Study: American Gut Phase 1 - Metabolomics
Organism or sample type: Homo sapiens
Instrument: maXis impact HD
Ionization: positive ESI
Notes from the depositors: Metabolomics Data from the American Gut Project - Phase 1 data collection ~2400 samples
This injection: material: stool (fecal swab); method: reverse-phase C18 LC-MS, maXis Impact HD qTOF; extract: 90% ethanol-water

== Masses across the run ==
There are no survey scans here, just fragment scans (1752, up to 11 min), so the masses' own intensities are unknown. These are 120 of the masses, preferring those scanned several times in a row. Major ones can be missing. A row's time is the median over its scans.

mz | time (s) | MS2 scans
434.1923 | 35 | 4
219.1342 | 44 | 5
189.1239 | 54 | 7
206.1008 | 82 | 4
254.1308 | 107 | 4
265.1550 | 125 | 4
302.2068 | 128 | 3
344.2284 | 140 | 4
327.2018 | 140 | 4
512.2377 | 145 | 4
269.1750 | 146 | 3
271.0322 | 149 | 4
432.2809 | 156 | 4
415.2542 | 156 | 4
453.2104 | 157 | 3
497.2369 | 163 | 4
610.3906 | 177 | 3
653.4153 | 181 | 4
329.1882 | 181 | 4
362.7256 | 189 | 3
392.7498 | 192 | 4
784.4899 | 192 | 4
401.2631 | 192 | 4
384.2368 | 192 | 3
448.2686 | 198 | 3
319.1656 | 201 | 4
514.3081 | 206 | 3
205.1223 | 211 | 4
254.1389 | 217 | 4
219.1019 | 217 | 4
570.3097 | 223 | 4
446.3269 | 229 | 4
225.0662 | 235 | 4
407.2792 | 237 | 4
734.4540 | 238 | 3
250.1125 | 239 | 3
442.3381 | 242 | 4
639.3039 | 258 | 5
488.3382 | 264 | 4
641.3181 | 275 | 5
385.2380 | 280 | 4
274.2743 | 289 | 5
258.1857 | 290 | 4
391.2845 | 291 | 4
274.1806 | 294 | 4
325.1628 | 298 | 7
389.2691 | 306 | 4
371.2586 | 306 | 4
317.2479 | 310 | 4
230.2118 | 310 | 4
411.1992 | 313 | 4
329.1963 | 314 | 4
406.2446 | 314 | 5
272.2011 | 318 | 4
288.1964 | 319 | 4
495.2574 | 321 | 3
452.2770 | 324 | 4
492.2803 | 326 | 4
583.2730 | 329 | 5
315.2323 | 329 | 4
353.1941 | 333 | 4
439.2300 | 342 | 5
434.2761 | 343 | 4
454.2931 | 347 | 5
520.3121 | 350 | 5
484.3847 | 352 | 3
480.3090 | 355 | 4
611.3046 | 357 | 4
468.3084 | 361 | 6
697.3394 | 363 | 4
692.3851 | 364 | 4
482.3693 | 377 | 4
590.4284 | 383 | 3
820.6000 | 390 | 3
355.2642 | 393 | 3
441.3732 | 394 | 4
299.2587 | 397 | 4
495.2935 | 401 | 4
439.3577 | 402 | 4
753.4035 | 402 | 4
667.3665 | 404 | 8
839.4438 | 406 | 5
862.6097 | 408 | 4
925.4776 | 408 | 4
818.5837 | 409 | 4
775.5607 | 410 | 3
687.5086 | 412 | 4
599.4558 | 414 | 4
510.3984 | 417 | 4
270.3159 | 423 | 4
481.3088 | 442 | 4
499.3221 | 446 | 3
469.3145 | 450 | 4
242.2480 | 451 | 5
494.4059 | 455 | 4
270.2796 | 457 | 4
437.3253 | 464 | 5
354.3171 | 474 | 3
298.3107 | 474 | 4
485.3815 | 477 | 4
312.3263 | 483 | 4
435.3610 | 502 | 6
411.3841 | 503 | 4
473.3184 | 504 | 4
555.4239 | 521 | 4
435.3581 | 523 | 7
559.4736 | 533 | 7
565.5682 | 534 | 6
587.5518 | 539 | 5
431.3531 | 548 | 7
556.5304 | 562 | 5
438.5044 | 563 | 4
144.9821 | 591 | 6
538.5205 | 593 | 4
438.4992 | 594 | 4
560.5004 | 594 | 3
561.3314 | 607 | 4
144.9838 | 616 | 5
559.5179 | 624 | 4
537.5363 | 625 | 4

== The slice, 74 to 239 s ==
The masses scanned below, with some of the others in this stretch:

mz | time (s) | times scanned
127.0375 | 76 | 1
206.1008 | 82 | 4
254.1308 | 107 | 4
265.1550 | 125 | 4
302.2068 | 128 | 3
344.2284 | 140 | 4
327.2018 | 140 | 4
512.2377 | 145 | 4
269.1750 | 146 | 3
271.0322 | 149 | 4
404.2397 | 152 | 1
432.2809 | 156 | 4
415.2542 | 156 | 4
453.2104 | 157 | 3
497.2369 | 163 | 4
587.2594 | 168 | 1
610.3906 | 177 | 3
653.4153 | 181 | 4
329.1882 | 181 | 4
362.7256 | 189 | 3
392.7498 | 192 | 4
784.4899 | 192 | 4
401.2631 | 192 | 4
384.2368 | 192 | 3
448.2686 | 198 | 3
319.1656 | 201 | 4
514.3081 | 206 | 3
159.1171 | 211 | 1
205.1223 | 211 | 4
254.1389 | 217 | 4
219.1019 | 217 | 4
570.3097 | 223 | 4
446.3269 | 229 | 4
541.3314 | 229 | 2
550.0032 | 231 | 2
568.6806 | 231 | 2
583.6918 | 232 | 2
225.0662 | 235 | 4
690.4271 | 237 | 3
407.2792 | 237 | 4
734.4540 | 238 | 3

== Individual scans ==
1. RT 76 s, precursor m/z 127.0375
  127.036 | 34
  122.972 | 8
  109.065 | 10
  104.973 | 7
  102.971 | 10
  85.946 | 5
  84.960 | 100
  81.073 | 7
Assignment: Likely inorganic or metal-containing ion. (p = 0.80)

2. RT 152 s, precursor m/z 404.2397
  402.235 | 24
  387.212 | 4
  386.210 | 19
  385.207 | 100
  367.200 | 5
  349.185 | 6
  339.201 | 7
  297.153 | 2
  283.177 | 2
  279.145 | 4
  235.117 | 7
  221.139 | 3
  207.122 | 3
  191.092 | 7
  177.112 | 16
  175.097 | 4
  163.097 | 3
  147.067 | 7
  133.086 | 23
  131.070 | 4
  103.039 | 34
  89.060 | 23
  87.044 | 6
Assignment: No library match. Formula: undetermined. Low-mass fragments fit 103.039 C4H7O3+, 89.060 C4H9O2+, 87.044 C4H7O2+. Possible markers: 89.060 (polyethylene glycol unit).

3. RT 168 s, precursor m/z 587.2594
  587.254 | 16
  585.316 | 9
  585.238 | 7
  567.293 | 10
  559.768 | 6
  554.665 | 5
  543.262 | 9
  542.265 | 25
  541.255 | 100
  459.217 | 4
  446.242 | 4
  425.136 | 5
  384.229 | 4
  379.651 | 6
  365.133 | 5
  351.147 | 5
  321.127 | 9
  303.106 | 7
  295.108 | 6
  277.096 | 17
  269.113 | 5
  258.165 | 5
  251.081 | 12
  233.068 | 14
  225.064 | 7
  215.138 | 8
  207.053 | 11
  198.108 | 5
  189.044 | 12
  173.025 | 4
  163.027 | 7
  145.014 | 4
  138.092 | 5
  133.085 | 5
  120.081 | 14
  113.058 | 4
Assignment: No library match. Formula: undetermined. Neutral losses: CH2O2 to 541.255. Low-mass fragments fit 120.081 C8H10N+.

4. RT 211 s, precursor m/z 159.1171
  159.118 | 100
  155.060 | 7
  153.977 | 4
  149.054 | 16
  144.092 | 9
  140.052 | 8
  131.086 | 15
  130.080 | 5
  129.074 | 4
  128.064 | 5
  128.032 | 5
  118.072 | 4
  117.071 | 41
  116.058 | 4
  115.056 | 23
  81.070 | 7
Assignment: Tentative composition C12H15+. May be an in-source fragment.

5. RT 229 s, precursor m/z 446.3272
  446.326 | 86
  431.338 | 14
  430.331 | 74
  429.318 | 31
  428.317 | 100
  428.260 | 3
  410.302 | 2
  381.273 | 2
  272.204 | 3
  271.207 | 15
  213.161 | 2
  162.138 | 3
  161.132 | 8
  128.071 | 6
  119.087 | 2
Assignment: Ion formula C27H44NO4+; adduct and structure open. A better scan would help confirm this.

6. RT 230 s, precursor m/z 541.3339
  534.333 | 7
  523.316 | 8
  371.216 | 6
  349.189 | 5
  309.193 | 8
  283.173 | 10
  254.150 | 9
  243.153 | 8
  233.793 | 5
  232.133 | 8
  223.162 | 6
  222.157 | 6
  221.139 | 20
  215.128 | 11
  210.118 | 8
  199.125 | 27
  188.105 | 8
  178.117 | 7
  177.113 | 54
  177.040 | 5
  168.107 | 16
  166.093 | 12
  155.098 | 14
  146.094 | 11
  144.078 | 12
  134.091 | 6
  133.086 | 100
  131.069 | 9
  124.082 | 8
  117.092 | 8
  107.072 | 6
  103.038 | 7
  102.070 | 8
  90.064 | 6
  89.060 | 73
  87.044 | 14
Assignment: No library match. Formula: undetermined. Low-mass fragments fit 117.092 C6H13O2+, 89.060 C4H9O2+, 87.044 C4H7O2+. Possible markers: 89.060 (polyethylene glycol unit).

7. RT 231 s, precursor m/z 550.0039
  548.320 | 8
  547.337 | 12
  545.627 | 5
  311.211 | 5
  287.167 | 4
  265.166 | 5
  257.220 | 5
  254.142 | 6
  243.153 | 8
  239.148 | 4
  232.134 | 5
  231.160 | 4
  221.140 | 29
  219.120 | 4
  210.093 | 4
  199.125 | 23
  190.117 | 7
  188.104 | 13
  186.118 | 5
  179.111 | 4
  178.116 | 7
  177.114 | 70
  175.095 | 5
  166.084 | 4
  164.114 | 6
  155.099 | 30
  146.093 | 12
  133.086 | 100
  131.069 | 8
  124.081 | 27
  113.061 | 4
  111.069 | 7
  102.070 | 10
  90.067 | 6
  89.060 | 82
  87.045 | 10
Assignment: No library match. Formula: undetermined. Low-mass fragments fit 89.060 C4H9O2+, 87.045 C4H7O2+. Possible markers: 89.060 (polyethylene glycol unit).

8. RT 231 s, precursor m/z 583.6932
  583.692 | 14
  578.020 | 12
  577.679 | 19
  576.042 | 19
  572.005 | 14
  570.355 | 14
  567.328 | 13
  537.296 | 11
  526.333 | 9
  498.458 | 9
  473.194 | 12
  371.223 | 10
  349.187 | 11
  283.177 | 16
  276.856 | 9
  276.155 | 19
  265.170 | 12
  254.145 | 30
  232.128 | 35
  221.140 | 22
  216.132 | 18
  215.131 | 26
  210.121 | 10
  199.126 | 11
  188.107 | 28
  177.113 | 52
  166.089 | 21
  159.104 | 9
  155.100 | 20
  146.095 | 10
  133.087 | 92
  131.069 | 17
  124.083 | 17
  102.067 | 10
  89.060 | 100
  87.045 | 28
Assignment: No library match. Formula: undetermined. Low-mass fragments fit 89.060 C4H9O2+, 87.045 C4H7O2+. Possible markers: 89.060 (polyethylene glycol unit).

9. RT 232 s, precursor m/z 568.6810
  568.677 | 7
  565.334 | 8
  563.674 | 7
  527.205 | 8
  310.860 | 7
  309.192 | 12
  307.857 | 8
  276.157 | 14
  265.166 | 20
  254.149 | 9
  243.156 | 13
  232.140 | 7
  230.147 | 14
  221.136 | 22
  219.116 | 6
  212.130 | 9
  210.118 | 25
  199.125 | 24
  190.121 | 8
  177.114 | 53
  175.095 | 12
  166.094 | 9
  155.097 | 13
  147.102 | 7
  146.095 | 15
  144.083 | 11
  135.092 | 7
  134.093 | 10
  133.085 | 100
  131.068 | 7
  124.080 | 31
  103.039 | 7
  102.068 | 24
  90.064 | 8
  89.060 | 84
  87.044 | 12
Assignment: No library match. Formula: undetermined. Low-mass fragments fit 147.102 C7H15O3+, 103.039 C4H7O3+, 89.060 C4H9O2+, 87.044 C4H7O2+. Possible markers: 89.060 (polyethylene glycol unit).

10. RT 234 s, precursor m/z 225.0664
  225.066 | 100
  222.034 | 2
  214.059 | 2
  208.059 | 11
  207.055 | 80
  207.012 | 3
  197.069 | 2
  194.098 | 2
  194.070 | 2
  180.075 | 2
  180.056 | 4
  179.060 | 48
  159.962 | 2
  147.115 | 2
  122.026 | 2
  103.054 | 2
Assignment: Likely phenazine-1-carboxylic acid, O=C(O)c1cccc2nc3ccccc3nc12 (C13H8N2O2, [M+H]+). (p = 0.84). Likely class: Diazanaphthalenes. A better scan would help confirm this.
Structure candidates for C13H8N2O2 [M+H]+, most likely first:
- phenazine-1-carboxylic acid, O=C(O)c1cccc2nc3ccccc3nc12, p=84%
- not listed, p=16%
Annotated peaks:
- 179.060 = C12H7N2+ (loss of CH2O2)
- 207.055 = C13H7N2O+ (loss of H2O)
- 225.066 = precursor

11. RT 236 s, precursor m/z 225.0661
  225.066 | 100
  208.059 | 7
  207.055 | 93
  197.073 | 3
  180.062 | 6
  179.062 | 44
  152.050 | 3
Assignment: Likely phenazine-1-carboxylic acid, O=C(O)c1cccc2nc3ccccc3nc12 (C13H8N2O2, [M+H]+). (p = 0.90). Likely class: Diazanaphthalenes.
Structure candidates for C13H8N2O2 [M+H]+, most likely first:
- phenazine-1-carboxylic acid, O=C(O)c1cccc2nc3ccccc3nc12, p=90%
- not listed, p=10%
Annotated peaks:
- 179.062 = C12H7N2+ (loss of CH2O2)
- 207.055 = C13H7N2O+ (loss of H2O)
- 225.066 = precursor

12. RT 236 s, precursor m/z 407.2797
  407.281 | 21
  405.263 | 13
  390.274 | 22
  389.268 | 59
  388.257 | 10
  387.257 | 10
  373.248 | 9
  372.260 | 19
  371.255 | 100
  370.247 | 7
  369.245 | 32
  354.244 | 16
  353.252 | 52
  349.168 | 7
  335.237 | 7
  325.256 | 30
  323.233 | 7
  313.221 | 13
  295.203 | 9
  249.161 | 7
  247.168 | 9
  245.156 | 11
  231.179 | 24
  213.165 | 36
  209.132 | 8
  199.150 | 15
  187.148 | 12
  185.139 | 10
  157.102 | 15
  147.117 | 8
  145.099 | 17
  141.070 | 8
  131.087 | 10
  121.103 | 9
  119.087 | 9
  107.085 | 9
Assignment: Ion formula C24H39O5+; adduct and structure open. A better scan would help confirm this.

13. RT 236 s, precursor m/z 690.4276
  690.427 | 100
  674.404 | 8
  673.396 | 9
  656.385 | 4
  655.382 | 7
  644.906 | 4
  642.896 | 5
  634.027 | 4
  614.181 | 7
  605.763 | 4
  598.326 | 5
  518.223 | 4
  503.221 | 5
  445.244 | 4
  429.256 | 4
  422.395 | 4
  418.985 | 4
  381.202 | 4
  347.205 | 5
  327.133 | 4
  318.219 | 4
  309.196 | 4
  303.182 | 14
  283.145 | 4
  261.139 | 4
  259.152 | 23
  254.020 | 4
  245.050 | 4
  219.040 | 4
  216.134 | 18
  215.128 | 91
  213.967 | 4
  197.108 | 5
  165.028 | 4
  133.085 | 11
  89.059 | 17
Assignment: Likely formula C31H60O15 ([M+NH4]+, ion C31H64NO15+). A better scan would help confirm this. (p = 0.83).
Structure candidates for C31H60O15 [M+NH4]+, most likely first:
- O=C(O)CCCCCCCC(=O)OCCOCCOCCOCCOCCOCCOCCOCCOCCOCCOCCO (in silico), p=16%
- not listed, p=84%
Annotated peaks:
- 215.128 = C11H19O4+
- 245.050 = C6H13O10+
- 303.182 = C15H27O6+
- 656.385 = C30H58NO14+
- 690.427 = precursor

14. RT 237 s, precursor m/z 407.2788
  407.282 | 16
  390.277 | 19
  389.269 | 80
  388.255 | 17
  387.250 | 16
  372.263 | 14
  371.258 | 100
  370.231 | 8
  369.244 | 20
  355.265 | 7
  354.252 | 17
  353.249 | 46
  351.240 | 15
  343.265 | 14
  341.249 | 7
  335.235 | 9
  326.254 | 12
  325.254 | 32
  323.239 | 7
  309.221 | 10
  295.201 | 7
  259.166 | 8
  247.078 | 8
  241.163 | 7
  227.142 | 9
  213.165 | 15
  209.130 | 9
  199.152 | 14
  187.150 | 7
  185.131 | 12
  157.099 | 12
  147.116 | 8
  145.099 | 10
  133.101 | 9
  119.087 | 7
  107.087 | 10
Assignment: [M+H]+ of C24H38O5; probably 3-alpha-7-beta-12-keto, CC(CCC(=O)O)C1CCC2C3C(O)CC4CC(O)CCC4(C)C3CC(=O)C12C or a near isomer. (p = 0.75). Likely class: Steroids and steroid derivatives.
Structure candidates for C24H38O5 [M+H]+, most likely first:
- 3-alpha-7-beta-12-keto, CC(CCC(=O)O)C1CCC2C3C(O)CC4CC(O)CCC4(C)C3CC(=O)C12C, p=24%
- CC(CCC(=O)O)C1CCC2C3C(=O)CC4CC(O)CCC4(C)C3C(O)CC12C, p=9%
- 3alpha,12beta-Dihydroxy-11-oxo-5beta-cholan-24-oic Acid, CC(CCC(=O)O)C1CCC2C3CCC4CC(O)CCC4(C)C3C(=O)C(O)C12C, p=8%
- CC(CCC(=O)O)C1CC(=O)C2C3CCC4CC(O)CCC4(C)C3CC(O)C12C, p=3%
- not listed, p=56%
Annotated peaks:
- 213.165 = C16H21+
- 309.221 = C22H29O+
- 323.239 = C23H31O+
- 325.254 = C23H33O+
- 335.235 = C24H31O+
- 341.249 = C23H33O2+
- 343.265 = C23H35O2+ (loss of CH2O2 + H2O)
- 353.249 = C24H33O2+ (loss of 3 H2O)
- 371.258 = C24H35O3+ (loss of 2 H2O)
- 389.269 = C24H37O4+ (loss of H2O)
- 390.277 = C24H38O4+•
- 407.282 = precursor

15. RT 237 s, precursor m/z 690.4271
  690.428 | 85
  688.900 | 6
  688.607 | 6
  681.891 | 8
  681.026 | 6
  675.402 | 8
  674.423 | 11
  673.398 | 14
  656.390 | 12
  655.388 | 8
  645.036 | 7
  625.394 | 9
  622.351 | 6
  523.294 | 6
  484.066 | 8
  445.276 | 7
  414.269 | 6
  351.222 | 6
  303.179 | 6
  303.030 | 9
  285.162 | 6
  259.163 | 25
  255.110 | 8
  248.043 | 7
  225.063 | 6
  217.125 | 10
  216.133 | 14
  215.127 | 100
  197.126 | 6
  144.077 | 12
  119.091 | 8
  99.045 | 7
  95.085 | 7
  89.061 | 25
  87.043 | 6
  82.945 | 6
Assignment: Likely formula C31H60O15 ([M+NH4]+, ion C31H64NO15+). A better scan would help confirm this. (p = 0.83).
Structure candidates for C31H60O15 [M+NH4]+, most likely first:
- O=C(O)CCCCCCCC(=O)OCCOCCOCCOCCOCCOCCOCCOCCOCCOCCOCCO (in silico), p=16%
- not listed, p=84%
Annotated peaks:
- 87.043 = C4H7O2+
- 95.085 = C7H11+
- 99.045 = C5H7O2+
- 215.127 = C11H19O4+
- 303.179 = C15H27O6+
- 414.269 = C18H40NO9+
- 655.388 = C31H59O14+ (loss of H2O + NH3)
- 656.390 = C30H58NO14+
- 673.398 = C31H61O15+ (loss of NH3)
- 690.428 = precursor

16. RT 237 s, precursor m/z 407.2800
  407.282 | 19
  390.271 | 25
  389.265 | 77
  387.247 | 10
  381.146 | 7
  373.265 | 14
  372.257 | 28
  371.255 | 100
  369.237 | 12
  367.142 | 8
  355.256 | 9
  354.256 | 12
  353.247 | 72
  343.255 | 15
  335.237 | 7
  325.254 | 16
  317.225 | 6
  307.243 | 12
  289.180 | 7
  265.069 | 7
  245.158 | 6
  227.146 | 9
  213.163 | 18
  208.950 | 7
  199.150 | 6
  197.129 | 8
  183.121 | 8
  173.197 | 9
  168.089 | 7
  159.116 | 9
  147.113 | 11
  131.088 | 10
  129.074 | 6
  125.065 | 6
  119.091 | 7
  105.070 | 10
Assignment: Ion formula C24H39O5+; adduct and structure open. A better scan would help confirm this.

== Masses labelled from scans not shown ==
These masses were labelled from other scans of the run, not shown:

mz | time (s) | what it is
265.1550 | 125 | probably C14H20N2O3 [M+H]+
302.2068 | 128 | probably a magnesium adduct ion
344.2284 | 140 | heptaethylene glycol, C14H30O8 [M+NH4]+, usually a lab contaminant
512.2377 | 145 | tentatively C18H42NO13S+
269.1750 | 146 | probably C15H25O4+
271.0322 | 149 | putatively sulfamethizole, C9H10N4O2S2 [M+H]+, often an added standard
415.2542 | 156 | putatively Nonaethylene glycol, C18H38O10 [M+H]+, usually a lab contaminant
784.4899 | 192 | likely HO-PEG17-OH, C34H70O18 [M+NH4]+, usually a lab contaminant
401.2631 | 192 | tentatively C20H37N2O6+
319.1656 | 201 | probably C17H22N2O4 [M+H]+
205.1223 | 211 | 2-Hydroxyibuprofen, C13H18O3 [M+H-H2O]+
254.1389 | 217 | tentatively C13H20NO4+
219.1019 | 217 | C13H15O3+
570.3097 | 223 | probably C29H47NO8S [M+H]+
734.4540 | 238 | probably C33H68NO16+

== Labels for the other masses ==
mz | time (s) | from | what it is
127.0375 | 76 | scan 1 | probably an inorganic or metal-containing ion
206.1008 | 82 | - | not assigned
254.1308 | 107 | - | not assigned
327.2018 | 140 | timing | probably [M+H]+ of the molecule that gives 344.2284 (heptaethylene glycol), usually a lab contaminant
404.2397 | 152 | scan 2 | not assigned
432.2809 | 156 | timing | probably [M+NH4]+ of the molecule that gives 415.2542 (putatively Nonaethylene glycol), usually a lab contaminant
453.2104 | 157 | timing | probably [M+K]+ of the molecule that gives 415.2542 (putatively Nonaethylene glycol), usually a lab contaminant
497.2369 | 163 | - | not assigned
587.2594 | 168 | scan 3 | not assigned
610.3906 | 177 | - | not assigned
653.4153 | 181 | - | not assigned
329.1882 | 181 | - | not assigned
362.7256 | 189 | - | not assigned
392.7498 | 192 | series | likely an ethoxylated polymer, one of a series with steps of C2H4O
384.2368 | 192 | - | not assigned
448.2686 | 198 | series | likely an ethoxylated polymer, one of a series with steps of C2H4O
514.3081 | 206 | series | likely an ethoxylated polymer, one of a series with steps of C2H4O
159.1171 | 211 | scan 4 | tentatively C12H15+
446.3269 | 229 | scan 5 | probably C27H44NO4+
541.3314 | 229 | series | likely an ethoxylated polymer, one of a series with steps of C2H4O
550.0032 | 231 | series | likely an ethoxylated polymer, one of a series with steps of C2H4O
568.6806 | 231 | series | likely an ethoxylated polymer, one of a series with steps of C2H4O
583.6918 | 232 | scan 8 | not assigned
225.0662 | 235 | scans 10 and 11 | likely phenazine-1-carboxylic acid, C13H8N2O2 [M+H]+
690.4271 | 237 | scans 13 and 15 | probably C31H60O15 [M+NH4]+
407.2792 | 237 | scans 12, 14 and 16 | likely 3-alpha-7-beta-12-keto or an isomer, C24H38O5 [M+H]+

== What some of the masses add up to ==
- At 140 s, 2 masses probably come from one molecule, heptaethylene glycol (C14H30O8), usually a lab contaminant: 344.2284 [M+NH4]+ and 327.2018 [M+H]+.
- At 156 s, 3 masses probably come from one molecule, putatively Nonaethylene glycol (C18H38O10), usually a lab contaminant: 415.2542 [M+H]+, 432.2809 [M+NH4]+ and 453.2104 [M+K]+.